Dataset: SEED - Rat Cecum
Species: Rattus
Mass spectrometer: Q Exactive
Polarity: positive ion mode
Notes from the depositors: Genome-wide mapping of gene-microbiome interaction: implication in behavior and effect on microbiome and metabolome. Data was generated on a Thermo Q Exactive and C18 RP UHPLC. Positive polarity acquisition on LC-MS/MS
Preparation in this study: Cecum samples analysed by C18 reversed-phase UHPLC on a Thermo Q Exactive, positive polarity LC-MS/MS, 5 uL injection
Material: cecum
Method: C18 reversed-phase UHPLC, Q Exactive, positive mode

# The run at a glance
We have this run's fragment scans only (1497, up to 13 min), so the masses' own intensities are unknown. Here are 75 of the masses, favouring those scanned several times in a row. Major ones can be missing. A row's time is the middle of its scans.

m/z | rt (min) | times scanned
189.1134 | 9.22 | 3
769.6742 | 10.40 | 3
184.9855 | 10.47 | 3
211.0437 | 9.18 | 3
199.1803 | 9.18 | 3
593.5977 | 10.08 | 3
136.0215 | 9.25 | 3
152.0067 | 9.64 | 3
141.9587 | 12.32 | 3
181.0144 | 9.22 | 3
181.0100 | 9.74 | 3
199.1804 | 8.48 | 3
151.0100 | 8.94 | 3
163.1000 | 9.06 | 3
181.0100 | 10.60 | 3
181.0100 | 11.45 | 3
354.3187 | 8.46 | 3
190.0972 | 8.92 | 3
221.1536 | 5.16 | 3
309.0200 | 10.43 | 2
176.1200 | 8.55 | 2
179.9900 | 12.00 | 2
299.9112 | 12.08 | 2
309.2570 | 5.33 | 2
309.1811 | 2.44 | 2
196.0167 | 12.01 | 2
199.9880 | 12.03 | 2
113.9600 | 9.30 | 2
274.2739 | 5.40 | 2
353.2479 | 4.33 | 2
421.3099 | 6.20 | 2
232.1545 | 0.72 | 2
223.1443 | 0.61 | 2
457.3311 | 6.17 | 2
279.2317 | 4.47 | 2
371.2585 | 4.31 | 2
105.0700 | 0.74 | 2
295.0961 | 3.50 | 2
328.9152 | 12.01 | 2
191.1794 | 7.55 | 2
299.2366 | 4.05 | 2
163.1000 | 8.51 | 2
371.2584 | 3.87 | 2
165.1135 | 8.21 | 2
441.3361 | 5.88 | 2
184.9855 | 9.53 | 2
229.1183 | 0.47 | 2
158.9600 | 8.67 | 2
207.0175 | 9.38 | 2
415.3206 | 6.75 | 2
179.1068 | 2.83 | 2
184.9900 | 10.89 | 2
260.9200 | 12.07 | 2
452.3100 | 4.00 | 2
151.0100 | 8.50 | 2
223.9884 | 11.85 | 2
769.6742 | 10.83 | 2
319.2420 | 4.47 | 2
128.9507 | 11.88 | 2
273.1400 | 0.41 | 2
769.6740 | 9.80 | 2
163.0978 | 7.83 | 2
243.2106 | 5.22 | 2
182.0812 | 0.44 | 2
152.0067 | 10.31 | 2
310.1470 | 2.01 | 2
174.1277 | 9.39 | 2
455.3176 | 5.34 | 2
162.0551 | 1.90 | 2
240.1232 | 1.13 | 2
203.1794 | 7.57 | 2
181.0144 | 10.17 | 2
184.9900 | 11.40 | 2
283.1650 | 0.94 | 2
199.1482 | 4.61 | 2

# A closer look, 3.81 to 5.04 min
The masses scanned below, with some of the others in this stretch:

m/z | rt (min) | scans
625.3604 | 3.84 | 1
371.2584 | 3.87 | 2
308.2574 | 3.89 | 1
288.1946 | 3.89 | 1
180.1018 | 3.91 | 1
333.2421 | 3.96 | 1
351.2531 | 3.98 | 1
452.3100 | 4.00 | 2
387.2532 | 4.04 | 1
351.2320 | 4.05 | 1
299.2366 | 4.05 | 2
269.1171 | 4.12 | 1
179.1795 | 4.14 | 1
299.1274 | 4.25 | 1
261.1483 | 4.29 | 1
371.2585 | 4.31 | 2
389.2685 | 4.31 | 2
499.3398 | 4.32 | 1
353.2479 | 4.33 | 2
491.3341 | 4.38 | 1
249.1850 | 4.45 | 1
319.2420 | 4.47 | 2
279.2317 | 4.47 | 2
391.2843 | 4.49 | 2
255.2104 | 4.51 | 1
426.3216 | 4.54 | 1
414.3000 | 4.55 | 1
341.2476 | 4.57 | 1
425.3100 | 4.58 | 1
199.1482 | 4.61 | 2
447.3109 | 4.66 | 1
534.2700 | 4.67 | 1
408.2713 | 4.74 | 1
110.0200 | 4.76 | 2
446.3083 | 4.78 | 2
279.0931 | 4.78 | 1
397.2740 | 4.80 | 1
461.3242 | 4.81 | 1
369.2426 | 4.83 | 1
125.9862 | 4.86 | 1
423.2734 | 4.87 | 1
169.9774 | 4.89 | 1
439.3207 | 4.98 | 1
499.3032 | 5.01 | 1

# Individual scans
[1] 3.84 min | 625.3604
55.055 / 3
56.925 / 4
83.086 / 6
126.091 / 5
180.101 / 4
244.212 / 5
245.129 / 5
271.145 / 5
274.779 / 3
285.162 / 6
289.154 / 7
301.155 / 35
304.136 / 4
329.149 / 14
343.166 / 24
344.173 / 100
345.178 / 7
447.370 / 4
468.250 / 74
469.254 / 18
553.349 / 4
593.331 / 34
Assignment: Ion C34H49N4O7+, likely [M+H]+ of C34H48N4O7; structure open. Class: Tetrapyrroles and derivatives.
Peaks:
  468.250 = C26H34N3O5+
  344.173 = C19H24N2O4+•
  343.166 = C19H23N2O4+
  329.149 = C18H21N2O4+
  301.155 = C17H21N2O3+
  289.154 = C16H21N2O3+
  271.145 = C16H19N2O2+
  245.129 = C14H17N2O2+
  126.091 = C7H12NO+
  83.086 = C6H11+

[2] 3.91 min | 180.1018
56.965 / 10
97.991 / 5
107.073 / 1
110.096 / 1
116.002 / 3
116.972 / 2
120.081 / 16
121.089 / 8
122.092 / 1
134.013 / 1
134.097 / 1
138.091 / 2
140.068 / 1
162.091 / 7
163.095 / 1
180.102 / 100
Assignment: The ion is C10H14NO2+.
Peaks:
  180.102 = C10H14NO2+ precursor
  162.091 = C10H12NO+ loss of H2O
  138.091 = C8H12NO+ loss of C2H2O
  134.097 = C9H12N+ loss of CH2O2
  121.089 = C8H11N+•
  120.081 = C8H10N+ loss of C2H4O2

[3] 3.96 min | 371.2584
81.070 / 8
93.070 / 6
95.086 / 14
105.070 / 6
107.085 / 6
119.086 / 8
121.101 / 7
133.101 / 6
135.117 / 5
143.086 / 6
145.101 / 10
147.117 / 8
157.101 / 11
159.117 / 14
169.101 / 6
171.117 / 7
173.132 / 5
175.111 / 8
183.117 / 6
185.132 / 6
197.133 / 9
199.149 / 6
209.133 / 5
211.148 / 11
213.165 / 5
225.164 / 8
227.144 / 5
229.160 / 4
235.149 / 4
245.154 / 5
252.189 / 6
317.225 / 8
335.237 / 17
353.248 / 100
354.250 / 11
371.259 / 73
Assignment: The ion is C24H35O3+. Class: Steroids and steroid derivatives.
Peaks:
  371.259 = C24H35O3+ precursor
  353.248 = C24H33O2+ loss of H2O
  335.237 = C24H31O+ loss of 2 H2O
  317.225 = C24H29+ loss of 3 H2O
  245.154 = C16H21O2+
  227.144 = C16H19O+
  225.164 = C17H21+
  213.165 = C16H21+
  211.148 = C16H19+
  209.133 = C16H17+
  199.149 = C15H19+
  197.133 = C15H17+
  185.132 = C14H17+
  183.117 = C14H15+
  175.111 = C12H15O+
  173.132 = C13H17+
  171.117 = C13H15+
  169.101 = C13H13+
  159.117 = C12H15+
  157.101 = C12H13+
  147.117 = C11H15+
  145.101 = C11H13+
  143.086 = C11H11+
  135.117 = C10H15+
  133.101 = C10H13+
  121.101 = C9H13+
  119.086 = C9H11+
  107.085 = C8H11+
  105.070 = C8H9+
  95.086 = C7H11+
  93.070 = C7H9+
  81.070 = C6H9+

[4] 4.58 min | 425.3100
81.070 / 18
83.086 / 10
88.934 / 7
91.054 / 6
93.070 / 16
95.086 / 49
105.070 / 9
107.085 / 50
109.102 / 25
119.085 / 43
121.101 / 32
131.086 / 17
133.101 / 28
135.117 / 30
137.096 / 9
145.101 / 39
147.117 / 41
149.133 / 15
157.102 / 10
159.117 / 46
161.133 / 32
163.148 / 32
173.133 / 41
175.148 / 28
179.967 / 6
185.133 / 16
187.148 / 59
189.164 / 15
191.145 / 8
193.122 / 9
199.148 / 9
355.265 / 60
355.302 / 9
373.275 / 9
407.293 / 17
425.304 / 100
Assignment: Low-mass fragments fit 173.133 C13H17+, 163.148 C12H19+, 161.133 C12H17+, 159.117 C12H15+, 157.102 C12H13+, 149.133 C11H17+, 147.117 C11H15+, 145.101 C11H13+, 137.096 C9H13O+, 135.117 C10H15+, 133.101 C10H13+, 131.086 C10H11+, 121.101 C9H13+, 119.085 C9H11+, 109.102 C8H13+, 107.085 C8H11+, 105.070 C8H9+, 95.086 C7H11+, 93.070 C7H9+, 91.054 C7H7+, 83.086 C6H11+, 81.070 C6H9+.

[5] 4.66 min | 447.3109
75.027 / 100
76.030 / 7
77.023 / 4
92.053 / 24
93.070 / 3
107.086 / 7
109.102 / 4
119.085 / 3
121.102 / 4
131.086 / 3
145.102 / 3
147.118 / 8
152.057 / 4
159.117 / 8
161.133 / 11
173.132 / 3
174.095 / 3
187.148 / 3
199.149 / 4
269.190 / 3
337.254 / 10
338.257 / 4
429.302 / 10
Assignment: Tentative composition C27H43O5+. A better scan would help confirm this. Much of the strong signal is not assigned to this ion.

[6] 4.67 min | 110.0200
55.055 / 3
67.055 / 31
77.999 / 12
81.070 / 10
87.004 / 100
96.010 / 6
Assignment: No annotation.

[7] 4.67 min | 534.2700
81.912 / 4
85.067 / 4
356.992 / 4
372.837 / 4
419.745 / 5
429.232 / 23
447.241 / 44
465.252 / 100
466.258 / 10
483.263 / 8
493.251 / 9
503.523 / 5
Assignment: Formula candidates: C28H40NO9+ 0.35.

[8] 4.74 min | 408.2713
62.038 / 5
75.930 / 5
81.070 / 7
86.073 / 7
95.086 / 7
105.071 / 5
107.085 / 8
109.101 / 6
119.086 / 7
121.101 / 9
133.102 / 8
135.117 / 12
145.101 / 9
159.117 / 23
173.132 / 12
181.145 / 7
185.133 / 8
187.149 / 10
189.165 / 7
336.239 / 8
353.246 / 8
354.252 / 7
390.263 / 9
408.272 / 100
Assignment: Low-mass fragments fit 173.132 C13H17+, 159.117 C12H15+, 145.101 C11H13+, 135.117 C10H15+, 133.102 C10H13+, 121.101 C9H13+, 119.086 C9H11+, 109.101 C8H13+, 107.085 C8H11+, 95.086 C7H11+, 81.070 C6H9+.

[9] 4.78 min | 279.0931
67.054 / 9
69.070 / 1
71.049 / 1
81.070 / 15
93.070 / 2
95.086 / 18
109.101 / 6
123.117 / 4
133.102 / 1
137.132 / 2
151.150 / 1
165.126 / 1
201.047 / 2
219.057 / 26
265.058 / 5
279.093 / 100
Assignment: The ion is C18H16OP+.

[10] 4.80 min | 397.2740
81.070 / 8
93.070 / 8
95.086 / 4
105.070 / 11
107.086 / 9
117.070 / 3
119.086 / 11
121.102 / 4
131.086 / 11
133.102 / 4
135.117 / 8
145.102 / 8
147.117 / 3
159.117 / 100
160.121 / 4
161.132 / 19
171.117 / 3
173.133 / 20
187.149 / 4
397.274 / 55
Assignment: Tentative composition C26H37O3+.
Peaks:
  397.274 = C26H37O3+ precursor
  187.149 = C14H19+
  173.133 = C13H17+
  161.132 = C12H17+
  159.117 = C12H15+
  145.102 = C11H13+
  135.117 = C10H15+
  133.102 = C10H13+
  131.086 = C10H11+
  119.086 = C9H11+
  107.086 = C8H11+
  105.070 = C8H9+
  93.070 = C7H9+
  81.070 = C6H9+

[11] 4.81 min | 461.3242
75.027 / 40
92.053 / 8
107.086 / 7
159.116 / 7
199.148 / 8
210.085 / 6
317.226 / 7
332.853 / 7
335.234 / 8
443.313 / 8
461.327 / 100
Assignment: Neutral losses: H2O to 443.313. Low-mass fragments fit 159.116 C12H15+, 107.086 C8H11+.

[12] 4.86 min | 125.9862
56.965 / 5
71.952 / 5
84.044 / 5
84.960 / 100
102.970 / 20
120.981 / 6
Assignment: Likely calcium adduct ion: CaC3H4NO2+.

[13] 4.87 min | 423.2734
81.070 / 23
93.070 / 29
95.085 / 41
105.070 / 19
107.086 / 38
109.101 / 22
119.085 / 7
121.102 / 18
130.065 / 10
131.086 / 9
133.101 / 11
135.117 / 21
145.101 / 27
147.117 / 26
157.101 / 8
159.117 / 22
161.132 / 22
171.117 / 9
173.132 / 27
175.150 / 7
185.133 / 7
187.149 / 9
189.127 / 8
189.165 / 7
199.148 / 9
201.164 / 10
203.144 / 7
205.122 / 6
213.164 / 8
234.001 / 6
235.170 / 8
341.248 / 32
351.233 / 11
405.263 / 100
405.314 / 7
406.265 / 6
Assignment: The ion is C24H39O6+. A better scan would help confirm this.
Peaks:
  405.263 = C24H37O5+ loss of H2O
  351.233 = C24H31O2+
  341.248 = C23H33O2+
  235.170 = C15H23O2+
  213.164 = C16H21+
  205.122 = C13H17O2+
  201.164 = C15H21+
  199.148 = C15H19+
  189.127 = C13H17O+
  187.149 = C14H19+
  185.133 = C14H17+
  173.132 = C13H17+
  171.117 = C13H15+
  161.132 = C12H17+
  159.117 = C12H15+
  157.101 = C12H13+
  147.117 = C11H15+
  145.101 = C11H13+
  135.117 = C10H15+
  133.101 = C10H13+
  131.086 = C10H11+
  121.102 = C9H13+
  119.085 = C9H11+
  109.101 = C8H13+
  107.086 = C8H11+
  105.070 = C8H9+
  95.085 = C7H11+
  93.070 = C7H9+
  81.070 = C6H9+

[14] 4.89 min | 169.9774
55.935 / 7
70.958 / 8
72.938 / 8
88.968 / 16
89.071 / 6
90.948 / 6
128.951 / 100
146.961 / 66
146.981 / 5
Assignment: Reads as inorganic or metal-containing ion.

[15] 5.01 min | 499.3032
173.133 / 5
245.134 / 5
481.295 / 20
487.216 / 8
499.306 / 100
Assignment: Tentative composition C28H44NaO6+.

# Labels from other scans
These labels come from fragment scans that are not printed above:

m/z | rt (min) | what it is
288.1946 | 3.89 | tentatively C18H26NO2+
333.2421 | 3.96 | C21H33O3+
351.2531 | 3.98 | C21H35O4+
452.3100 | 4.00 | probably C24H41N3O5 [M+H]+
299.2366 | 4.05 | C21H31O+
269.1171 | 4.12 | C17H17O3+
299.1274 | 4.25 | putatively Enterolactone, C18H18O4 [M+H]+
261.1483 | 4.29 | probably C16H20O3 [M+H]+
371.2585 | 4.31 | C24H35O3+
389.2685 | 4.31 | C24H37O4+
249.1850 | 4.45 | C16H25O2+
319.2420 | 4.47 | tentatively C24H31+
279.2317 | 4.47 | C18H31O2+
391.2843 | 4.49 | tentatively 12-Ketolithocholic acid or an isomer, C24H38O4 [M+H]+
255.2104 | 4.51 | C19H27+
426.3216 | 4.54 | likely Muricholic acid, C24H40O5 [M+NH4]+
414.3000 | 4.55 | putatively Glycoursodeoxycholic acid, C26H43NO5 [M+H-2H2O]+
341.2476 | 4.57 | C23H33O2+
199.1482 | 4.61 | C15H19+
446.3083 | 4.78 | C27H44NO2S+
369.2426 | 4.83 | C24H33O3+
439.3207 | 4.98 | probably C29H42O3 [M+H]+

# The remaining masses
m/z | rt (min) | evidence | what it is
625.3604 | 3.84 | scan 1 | probably C34H48N4O7 [M+H]+
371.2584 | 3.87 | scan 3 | C24H35O3+
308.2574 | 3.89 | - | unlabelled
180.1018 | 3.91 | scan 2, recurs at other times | C10H14NO2+ (perhaps background, or a peak's tail)
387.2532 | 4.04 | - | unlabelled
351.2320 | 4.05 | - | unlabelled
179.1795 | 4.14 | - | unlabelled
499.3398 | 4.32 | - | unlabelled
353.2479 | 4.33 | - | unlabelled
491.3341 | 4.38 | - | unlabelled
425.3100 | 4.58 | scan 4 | unlabelled
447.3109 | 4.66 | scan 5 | tentatively C27H43O5+ (the spectrum may be mixed)
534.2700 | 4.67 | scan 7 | unlabelled
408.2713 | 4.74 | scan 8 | unlabelled
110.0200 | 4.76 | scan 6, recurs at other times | unlabelled (perhaps background, or a peak's tail)
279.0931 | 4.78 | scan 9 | probably C18H16OP+
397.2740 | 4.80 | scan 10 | tentatively C26H37O3+
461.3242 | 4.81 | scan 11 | unlabelled
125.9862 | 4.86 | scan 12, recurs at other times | probably a calcium adduct ion (perhaps background, or a peak's tail)
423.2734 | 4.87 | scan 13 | probably C24H39O6+
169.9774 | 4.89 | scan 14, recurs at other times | probably an inorganic or metal-containing ion (perhaps background, or a peak's tail)
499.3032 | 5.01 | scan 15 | tentatively C28H44NaO6+